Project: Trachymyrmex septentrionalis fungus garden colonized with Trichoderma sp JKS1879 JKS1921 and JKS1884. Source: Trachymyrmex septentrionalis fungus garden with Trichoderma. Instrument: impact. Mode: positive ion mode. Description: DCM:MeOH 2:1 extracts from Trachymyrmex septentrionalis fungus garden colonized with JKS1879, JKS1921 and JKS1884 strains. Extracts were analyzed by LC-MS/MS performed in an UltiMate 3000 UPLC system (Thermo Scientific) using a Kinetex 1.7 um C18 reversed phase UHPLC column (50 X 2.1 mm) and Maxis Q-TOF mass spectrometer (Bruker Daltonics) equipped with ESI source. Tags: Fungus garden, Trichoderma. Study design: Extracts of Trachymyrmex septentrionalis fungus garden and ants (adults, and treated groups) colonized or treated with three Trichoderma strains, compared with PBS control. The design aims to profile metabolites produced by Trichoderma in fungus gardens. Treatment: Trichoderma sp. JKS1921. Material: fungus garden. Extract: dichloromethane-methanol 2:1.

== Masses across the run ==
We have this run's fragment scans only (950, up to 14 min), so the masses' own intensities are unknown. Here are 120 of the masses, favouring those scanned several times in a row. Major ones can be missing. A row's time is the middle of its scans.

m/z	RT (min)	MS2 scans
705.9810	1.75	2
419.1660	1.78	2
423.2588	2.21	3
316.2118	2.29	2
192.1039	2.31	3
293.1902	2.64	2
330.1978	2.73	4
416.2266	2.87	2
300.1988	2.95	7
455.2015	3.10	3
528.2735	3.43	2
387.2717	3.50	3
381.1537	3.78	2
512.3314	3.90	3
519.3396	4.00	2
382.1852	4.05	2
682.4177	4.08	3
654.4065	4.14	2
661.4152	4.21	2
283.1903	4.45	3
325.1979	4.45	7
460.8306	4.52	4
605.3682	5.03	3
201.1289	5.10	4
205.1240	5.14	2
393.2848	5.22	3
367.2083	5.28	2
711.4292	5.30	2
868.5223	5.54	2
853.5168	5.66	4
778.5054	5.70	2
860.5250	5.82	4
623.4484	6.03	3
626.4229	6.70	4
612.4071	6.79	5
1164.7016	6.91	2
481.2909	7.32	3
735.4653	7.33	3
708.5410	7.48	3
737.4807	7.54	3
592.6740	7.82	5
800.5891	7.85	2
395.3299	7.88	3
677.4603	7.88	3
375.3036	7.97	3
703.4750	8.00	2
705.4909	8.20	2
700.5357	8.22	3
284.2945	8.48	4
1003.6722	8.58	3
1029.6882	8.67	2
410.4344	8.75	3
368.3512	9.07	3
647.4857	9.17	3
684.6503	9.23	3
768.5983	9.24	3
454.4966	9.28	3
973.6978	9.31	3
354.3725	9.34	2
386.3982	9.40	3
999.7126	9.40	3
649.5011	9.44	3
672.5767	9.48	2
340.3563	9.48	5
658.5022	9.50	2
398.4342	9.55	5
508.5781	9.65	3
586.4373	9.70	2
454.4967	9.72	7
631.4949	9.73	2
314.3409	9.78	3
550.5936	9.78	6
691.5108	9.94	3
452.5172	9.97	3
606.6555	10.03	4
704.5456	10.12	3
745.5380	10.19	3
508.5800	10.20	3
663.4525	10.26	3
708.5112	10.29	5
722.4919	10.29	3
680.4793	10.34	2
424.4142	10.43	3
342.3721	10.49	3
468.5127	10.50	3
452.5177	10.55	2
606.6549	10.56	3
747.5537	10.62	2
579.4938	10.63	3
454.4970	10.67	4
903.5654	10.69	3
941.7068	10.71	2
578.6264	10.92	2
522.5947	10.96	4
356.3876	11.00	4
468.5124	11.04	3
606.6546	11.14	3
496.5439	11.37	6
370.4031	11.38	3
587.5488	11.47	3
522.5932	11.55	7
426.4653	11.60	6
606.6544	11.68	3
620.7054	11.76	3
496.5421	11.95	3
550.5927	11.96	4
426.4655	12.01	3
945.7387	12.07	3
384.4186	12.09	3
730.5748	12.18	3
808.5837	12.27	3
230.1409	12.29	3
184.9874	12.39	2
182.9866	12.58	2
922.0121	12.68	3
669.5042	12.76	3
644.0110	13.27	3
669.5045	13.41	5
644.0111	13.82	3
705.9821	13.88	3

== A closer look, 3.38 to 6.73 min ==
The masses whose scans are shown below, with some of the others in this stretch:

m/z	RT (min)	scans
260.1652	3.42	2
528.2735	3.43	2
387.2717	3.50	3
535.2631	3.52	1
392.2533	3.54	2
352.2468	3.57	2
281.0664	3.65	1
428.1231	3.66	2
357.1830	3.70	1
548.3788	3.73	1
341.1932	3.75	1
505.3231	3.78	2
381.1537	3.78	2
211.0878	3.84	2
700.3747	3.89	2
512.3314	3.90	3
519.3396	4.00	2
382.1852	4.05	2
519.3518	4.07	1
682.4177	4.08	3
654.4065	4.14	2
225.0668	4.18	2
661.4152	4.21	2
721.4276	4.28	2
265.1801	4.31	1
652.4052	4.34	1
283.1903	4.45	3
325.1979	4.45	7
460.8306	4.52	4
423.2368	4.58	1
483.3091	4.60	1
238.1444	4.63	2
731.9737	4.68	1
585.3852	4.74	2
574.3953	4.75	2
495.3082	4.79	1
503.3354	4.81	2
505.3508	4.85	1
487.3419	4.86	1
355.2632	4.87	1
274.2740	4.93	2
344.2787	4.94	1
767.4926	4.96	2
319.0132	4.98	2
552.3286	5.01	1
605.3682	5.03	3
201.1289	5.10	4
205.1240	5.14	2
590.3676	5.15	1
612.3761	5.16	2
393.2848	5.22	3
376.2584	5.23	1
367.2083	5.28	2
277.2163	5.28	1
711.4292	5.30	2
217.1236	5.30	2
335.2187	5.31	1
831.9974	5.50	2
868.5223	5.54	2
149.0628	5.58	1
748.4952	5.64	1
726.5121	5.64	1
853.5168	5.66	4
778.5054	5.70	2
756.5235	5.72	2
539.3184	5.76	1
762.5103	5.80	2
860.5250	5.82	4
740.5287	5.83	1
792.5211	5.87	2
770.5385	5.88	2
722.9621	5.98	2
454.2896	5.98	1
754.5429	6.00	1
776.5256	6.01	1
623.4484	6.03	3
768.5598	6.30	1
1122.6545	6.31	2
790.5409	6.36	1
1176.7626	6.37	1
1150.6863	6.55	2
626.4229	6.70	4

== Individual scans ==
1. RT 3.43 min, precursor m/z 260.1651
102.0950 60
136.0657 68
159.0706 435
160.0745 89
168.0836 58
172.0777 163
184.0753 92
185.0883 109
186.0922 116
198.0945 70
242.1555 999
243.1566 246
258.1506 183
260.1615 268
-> Losses from the precursor: H2O to 242.1555. Assigned product ions: 242.1555 C16H20NO+, 186.0922 C12H12NO+, 172.0777 C11H10NO+. C16H22NO2+; most likely C16H21NO2 as [M+H]+. No structure assigned. Confidence 0.76.
Ranked candidates for C16H21NO2 [M+H]+:
- 5% CC(O)CCCCCc1cc(O)c2ccccc2n1 (in silico)
- 5% CCCC(O)CCCc1cc(O)c2ccccc2n1 (in silico)
- 4% 2-(7-hydroxyheptyl)-1H-quinolin-4-one, O=c1cc(CCCCCCCO)[nH]c2ccccc12
- 86% other

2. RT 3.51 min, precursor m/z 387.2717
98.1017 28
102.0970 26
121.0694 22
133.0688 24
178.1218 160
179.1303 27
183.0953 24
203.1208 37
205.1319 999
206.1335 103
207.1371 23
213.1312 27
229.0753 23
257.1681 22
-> Fragment formulas: 205.1319 C10H18N2NaO+, 178.1218 C9H17NNaO+. Best ion formula, uncertain: C20H36N4NaO2+. Confidence 0.78.

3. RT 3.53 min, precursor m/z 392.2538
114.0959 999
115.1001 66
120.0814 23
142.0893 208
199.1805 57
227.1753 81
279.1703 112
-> Best ion formula, uncertain: C21H34N3O4+. This scan alone may not settle the call. Some main peaks are unassigned, so the spectrum may be mixed.

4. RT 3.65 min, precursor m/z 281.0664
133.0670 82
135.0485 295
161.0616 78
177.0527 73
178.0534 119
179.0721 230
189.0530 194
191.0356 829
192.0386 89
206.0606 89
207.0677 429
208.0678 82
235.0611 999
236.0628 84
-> Losses from the precursor: C2H2O3 to 207.0677.

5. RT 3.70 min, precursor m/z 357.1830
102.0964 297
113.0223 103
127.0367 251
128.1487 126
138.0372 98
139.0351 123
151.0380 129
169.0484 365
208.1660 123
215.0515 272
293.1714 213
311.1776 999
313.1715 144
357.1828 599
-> No confident match or formula.

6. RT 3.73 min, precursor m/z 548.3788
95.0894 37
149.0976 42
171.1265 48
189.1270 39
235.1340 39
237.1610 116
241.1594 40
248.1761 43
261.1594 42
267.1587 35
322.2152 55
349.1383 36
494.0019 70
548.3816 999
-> By mass alone: 149.0976 C10H13O+.

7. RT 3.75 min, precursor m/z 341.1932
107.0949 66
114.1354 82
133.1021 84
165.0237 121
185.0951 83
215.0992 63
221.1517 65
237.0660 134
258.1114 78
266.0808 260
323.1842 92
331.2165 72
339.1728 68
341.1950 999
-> Losses from the precursor: H2O to 323.1842. Best ion formula, uncertain: C16H30NaO6+. This scan alone may not settle the call.

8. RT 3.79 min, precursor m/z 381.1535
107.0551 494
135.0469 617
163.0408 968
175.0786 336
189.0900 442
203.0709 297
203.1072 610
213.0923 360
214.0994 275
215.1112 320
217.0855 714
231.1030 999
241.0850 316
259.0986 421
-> Assigned product ions: 231.1030 C14H15O3+, 217.0855 C13H13O3+, 163.0408 C9H7O3+. C19H25O8+; most likely C19H24O8 as [M+H]+. No structure assigned.

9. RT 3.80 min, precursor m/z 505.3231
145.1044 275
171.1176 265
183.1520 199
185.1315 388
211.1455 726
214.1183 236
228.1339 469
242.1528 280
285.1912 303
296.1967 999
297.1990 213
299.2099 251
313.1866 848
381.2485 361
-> By mass alone: 171.1176 C13H15+.

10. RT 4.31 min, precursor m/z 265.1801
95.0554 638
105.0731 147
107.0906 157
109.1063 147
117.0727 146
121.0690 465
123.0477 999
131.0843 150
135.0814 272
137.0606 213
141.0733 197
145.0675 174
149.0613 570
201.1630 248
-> Assigned ions: 149.0613 C9H9O2+, 135.0814 C9H11O+. Best ion formula, uncertain: C16H25O3+. Some main peaks are unassigned, so the spectrum may be mixed.

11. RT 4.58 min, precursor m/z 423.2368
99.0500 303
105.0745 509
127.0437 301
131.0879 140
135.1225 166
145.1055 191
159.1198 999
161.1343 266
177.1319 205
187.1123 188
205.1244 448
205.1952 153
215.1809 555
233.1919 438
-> Composition C23H35O7+; not identified further.

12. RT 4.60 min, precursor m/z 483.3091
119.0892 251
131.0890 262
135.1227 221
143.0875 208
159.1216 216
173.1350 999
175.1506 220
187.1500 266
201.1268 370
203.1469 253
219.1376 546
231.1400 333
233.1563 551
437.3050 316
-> Losses from the precursor: CH2O2 to 437.3050. Peaks explained: 233.1563 C15H21O2+, 231.1400 C15H19O2+, 219.1376 C14H19O2+. Composition C30H43O5+; not identified further.

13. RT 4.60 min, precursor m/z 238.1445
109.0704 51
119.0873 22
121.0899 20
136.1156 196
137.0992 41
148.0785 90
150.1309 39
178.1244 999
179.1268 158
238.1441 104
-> Losses from the precursor: C2H4O2 to 178.1244. C13H20NO3+; most likely C13H19NO3 as [M+H]+. No structure assigned. This scan alone may not settle the call. Confidence 0.81.

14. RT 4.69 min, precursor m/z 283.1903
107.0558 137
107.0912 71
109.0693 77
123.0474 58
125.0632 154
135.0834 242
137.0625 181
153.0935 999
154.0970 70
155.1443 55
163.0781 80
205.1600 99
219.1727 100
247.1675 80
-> Fragment formulas: 205.1600 C14H21O+, 155.1443 C10H19O+. Composition C16H27O4+; not identified further. Some main peaks are unassigned, so the spectrum may be mixed.

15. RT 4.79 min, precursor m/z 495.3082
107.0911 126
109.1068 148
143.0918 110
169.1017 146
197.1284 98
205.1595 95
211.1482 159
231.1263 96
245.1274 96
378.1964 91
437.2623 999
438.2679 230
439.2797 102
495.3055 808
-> No confident match or formula.

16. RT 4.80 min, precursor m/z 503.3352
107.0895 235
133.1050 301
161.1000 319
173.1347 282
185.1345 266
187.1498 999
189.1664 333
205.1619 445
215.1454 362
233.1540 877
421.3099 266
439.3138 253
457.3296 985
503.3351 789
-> Fragment formulas: 233.1540 C15H21O2+, 215.1454 C15H19O+, 187.1498 C14H19+. Composition C30H47O6+; not identified further.

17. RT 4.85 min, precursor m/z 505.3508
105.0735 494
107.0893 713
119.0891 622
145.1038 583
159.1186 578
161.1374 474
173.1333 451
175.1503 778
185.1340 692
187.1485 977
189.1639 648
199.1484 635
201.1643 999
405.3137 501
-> C30H49O6+; most likely C30H48O6 as [M+H]+. No structure assigned. This scan alone may not settle the call. Confidence 0.82.
Ranked candidates for C30H48O6 [M+H]+:
- 13% Myrianthic acid, CC1CCC2(C(=O)O)CCC3(C)C(=CCC4C5(C)CC(O)C(O)C(C)(CO)C5CCC43C)C2C1(C)O
- 8% Arjungenin, CC1(C)CCC2(C(=O)O)CCC3(C)C(=CCC4C5(C)CC(O)C(O)C(C)(CO)C5CCC43C)C2C1O
- 3% 1,2,3,19-Tetrahydroxyurs-12-en-28-oic acid, CC1CCC2(C(=O)O)CCC3(C)C(=CCC4C5(C)C(O)C(O)C(O)C(C)(C)C5CCC43C)C2C1(C)O
- 76% other

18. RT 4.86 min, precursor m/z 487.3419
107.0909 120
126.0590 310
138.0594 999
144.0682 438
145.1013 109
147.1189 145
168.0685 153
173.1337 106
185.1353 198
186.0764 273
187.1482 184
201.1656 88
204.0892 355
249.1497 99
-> Best ion formula, uncertain: C30H47O5+. Another ion of the same compound would help confirm this. Some main peaks are unassigned, so the spectrum may be mixed.

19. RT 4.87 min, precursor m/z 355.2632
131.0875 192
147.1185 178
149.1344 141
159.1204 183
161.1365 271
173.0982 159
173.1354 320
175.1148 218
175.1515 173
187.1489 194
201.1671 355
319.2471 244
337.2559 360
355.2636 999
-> Losses from the precursor: H2O to 337.2559. Assigned product ions: 337.2559 C24H33O+, 187.1489 C14H19+, 173.0982 C12H13O+, 149.1344 C11H17+, 147.1185 C11H15+, 131.0875 C10H11+. Composition C24H35O2+; not identified further.

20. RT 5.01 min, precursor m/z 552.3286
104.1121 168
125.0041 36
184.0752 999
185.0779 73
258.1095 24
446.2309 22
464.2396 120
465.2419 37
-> C26H51NO9P+; most likely C26H50NO9P as [M+H]+. No structure assigned. Confidence 0.98. Class: Glycerophospholipids.

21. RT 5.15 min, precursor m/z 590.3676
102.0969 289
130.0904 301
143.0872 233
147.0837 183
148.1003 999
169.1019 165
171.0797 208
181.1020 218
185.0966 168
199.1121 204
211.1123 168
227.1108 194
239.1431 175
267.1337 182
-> By mass alone: 169.1019 C13H13+, 143.0872 C11H11+.

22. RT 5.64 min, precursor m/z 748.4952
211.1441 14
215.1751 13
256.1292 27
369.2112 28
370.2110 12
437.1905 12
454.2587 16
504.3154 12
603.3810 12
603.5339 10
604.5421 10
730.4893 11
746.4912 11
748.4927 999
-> Losses from the precursor: H2O to 730.4893. C36H67N7NaO8+; most likely C36H67N7O8 as [M+Na]+. No structure assigned. Confidence 0.90. Class: Polypeptides. Another ion of the same compound would help confirm this.

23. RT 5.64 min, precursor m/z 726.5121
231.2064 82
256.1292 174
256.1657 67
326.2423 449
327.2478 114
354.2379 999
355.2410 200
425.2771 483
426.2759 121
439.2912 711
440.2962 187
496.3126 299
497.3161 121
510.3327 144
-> Appears at about the same time as scan 22, and together they fit one molecule, C36H67N7O8, as [M+Na]+ there and [M+H]+ here. That would make the ion C36H68N7O8+.

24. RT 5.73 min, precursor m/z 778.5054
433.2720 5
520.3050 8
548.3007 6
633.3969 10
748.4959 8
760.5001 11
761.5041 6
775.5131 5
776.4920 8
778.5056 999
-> Losses from the precursor: H2O to 760.5001. Peaks explained: 760.5001 C37H67N7NaO8+, 748.4959 C36H67N7NaO8+. Best ion formula, uncertain: C37H69N7NaO9+. Confidence 0.64.

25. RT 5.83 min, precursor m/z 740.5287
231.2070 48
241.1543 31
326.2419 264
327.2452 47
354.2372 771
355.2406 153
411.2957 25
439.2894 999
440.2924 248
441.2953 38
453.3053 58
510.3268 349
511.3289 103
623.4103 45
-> Fragments: 510.3268 C20H44N7O8+, 439.2894 C17H39N6O7+, 354.2372 C13H32N5O6+, 326.2419 C12H32N5O5+. Tentatively Hypocrin NPDG B, CCCCCCCC(=O)NC(C)(C)C(=O)NCC(=O)NC(CC(C)C)C(=O)NC(C)(C)C(=O)NCC(=O)NC(C(=O)NC(CO)CC(C)C)C(C)C or a related isomer (C37H69N7O8, [M+H]+). Confidence 0.51. Class: Polypeptides.

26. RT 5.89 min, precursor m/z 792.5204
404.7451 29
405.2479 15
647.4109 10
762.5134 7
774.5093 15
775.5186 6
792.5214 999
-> Losses from the precursor: CH2O to 762.5134. C38H71N7NaO9+; most likely C38H71N7O9 as [M+Na]+. No structure assigned. Another ion of the same compound would help confirm this. Confidence 0.78.

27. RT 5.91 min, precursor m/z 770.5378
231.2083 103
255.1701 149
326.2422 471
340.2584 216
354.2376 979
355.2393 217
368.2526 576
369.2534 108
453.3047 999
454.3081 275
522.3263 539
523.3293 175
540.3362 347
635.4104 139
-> Elutes with scan 26, and the two masses fit one molecule, C38H71N7O9, as [M+Na]+ there and [M+H]+ here. So this ion is probably C38H72N7O9+.

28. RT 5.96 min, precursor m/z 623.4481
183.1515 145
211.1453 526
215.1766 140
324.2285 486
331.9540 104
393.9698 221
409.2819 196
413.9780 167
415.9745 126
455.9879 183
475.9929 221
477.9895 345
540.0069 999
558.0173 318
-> Fragments: 215.1766 C11H23N2O2+, 211.1453 C11H19N2O2+, 183.1515 C10H19N2O+. Best ion formula, uncertain: C32H59N6O6+.

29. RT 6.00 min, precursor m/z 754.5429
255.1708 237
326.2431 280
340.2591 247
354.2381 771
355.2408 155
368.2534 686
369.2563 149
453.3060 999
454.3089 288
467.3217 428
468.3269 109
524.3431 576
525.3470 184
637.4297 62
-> Assigned product ions: 453.3060 C18H41N6O7+, 368.2534 C14H34N5O6+. Tentatively CCCCCCCC(=O)NCC(=O)NC(C)C(=O)NC(CC(C)C)C(=O)NC(C)(C)C(=O)NC(C)C(=O)NC(C(=O)NC(CO)CC(C)C)C(C)CC or a related isomer (C38H71N7O8, [M+H]+). Confidence 0.52. Class: Polypeptides.

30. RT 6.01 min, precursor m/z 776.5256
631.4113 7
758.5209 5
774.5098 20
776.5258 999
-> Elutes with scan 29, and the two masses fit one molecule, C38H71N7O8, as [M+H]+ there and [M+Na]+ here. That would make the ion C38H71N7NaO8+.

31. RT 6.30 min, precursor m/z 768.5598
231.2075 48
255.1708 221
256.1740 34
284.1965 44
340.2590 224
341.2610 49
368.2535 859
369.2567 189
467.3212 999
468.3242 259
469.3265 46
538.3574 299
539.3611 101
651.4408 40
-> Fragments: 538.3574 C22H48N7O8+, 467.3212 C19H43N6O7+, 255.1708 C13H23N2O3+. Tentatively CCCCCCCC(=O)NCC(=O)NC(C)C(=O)NC(CC(C)C)C(=O)NC(C)(CC)C(=O)NC(C)C(=O)NC(C(=O)NC(CO)CC(C)C)C(C)CC or a related isomer (C39H73N7O8, [M+H]+). Confidence 0.52.
Ranked candidates for C39H73N7O8 [M+H]+:
- 35% CCCCCCCC(=O)NCC(=O)NC(C)C(=O)NC(CC(C)C)C(=O)NC(C)(CC)C(=O)NC(C)C(=O)NC(C(=O)NC(CO)CC(C)C)C(C)CC
- 5% CCCCCCCC(=O)NCC(=O)NC(C)C(=O)NC(CC(C)C)C(=O)NC(C)(CC)C(=O)NC(C)C(=O)NC(CC(C)C)C(=O)NC(CO)CC(C)C
- 60% other

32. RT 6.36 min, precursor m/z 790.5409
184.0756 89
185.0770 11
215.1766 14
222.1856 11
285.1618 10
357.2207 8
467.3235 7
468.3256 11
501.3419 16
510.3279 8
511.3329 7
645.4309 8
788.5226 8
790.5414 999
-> Elutes with scan 31, and the two masses fit one molecule, C39H73N7O8, as [M+H]+ there and [M+Na]+ here. Without that clue: Level 4: C45H77NO8P+.

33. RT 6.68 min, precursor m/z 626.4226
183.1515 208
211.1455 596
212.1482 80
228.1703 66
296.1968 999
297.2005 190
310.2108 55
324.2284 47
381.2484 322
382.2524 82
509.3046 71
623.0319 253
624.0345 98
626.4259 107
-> Peaks explained: 381.2484 C14H33N6O6+, 211.1455 C11H19N2O2+. Best ion formula, uncertain: C30H56N7O7+. Confidence 0.56.
Ranked candidates for C30H55N7O7 [M+H]+:
- 10% CC(C)CC(CO)NC(=O)C(CCC(N)=O)NC(=O)C(C)(C)NC(=O)C(C)(C)NC(=O)C(CC(C)C)NC(=O)C1CCCN1 (in silico)
- 90% other

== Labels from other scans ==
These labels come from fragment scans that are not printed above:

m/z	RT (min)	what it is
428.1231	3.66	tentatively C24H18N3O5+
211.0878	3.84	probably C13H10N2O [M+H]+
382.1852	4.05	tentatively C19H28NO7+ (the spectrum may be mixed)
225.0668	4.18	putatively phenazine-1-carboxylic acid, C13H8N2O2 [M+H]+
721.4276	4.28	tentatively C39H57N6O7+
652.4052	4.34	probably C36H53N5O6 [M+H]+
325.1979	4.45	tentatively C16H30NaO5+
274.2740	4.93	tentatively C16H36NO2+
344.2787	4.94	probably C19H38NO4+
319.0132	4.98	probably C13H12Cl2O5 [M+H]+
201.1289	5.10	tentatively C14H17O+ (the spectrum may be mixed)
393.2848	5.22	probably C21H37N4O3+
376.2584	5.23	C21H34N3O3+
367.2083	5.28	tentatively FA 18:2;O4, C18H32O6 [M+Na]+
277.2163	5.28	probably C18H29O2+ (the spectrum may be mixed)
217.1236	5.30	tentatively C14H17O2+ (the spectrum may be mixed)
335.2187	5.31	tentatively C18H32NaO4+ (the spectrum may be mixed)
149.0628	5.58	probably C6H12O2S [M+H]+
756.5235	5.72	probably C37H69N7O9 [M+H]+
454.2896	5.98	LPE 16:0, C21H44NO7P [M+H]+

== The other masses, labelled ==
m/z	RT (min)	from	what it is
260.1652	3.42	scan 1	probably C16H21NO2 [M+H]+
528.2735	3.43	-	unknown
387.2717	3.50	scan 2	tentatively C20H36N4NaO2+
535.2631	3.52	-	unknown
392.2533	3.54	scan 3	tentatively C21H34N3O4+ (the spectrum may be mixed)
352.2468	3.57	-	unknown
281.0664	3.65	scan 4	unknown
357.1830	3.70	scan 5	unknown
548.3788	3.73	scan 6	unknown
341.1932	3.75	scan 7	tentatively C16H30NaO6+
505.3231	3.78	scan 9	unknown
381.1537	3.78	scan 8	probably C19H24O8 [M+H]+
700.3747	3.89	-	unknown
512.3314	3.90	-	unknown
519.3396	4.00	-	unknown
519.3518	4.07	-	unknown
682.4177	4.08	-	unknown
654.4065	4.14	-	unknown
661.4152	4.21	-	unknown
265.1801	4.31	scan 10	tentatively C16H25O3+ (the spectrum may be mixed)
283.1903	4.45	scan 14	probably C16H27O4+ (the spectrum may be mixed)
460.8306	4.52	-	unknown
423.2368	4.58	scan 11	probably C23H35O7+
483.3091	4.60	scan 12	probably C30H43O5+
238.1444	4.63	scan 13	probably C13H19NO3 [M+H]+
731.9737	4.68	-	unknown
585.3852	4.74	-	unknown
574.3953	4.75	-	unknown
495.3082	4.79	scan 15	unknown
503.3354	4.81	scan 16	probably C30H47O6+
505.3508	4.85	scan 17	probably C30H48O6 [M+H]+
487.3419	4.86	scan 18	tentatively C30H47O5+ (the spectrum may be mixed)
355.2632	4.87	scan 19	probably C24H35O2+
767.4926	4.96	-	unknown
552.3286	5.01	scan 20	probably C26H50NO9P [M+H]+
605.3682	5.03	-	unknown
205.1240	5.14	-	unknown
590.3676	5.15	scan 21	unknown
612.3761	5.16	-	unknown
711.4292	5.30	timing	probably [2M+Na]+ of the molecule that gives 367.2083 (tentatively FA 18:2;O4)
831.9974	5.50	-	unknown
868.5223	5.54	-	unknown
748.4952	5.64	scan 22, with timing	probably [M+Na]+ of the molecule that gives 726.5121 (C36H67N7O8)
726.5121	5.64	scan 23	probably C36H67N7O8 [M+H]+
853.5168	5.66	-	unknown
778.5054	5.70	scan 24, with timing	probably [M+Na]+ of the molecule that gives 756.5235 (C37H69N7O9)
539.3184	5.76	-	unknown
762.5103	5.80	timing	probably [M+Na]+ of the molecule that gives 740.5287 (tentatively Hypocrin NPDG B or an isomer)
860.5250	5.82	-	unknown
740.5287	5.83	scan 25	tentatively Hypocrin NPDG B or an isomer, C37H69N7O8 [M+H]+
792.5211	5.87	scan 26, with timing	probably [M+Na]+ of the molecule that gives 770.5385 (C38H71N7O9)
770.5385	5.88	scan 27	probably C38H71N7O9 [M+H]+
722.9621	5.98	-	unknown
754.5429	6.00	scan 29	tentatively CCCCCCCC(=O)NCC(=O)NC(C)C(=O)NC(CC(C)C)C(=O)NC(C)(C)C(=O)NC(C)C(=O)NC(C(=O)NC(CO)CC(C)C)C(C)CC or an isomer, C38H71N7O8 [M+H]+
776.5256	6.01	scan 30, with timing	probably [M+Na]+ of the molecule that gives 754.5429 (C38H71N7O8)
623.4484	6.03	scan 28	tentatively C32H59N6O6+
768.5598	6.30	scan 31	tentatively CCCCCCCC(=O)NCC(=O)NC(C)C(=O)NC(CC(C)C)C(=O)NC(C)(CC)C(=O)NC(C)C(=O)NC(C(=O)NC(CO)CC(C)C)C(C)CC or an isomer, C39H73N7O8 [M+H]+
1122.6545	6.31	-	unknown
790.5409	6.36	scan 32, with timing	C45H77NO8P+, though it may just be [M+Na]+ of the molecule that gives 768.5598 (C39H73N7O8)
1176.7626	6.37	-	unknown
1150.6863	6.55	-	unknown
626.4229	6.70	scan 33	tentatively C30H56N7O7+

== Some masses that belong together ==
- At 5.28 min, 2 masses probably come from one molecule, tentatively FA 18:2;O4 (C18H32O6): 367.2083 [M+Na]+ and 711.4292 [2M+Na]+.
- At 5.64 min, 2 masses probably come from one molecule, C36H67N7O8: 726.5121 [M+H]+ and 748.4952 [M+Na]+.
- At 5.72 min, 2 masses probably come from one molecule, C37H69N7O9: 756.5235 [M+H]+ and 778.5054 [M+Na]+.
- At 5.83 min, 2 masses probably come from one molecule, tentatively Hypocrin NPDG B or an isomer (C37H69N7O8): 740.5287 [M+H]+ and 762.5103 [M+Na]+.
- At 5.88 min, 2 masses probably come from one molecule, C38H71N7O9: 770.5385 [M+H]+ and 792.5211 [M+Na]+.
- At 6.00 min, 2 masses probably come from one molecule, tentatively CCCCCCCC(=O)NCC(=O)NC(C)C(=O)NC(CC(C)C)C(=O)NC(C)(C)C(=O)NC(C)C(=O)NC(C(=O)NC(CO)CC(C)C)C(C)CC or an isomer (C38H71N7O8): 754.5429 [M+H]+ and 776.5256 [M+Na]+.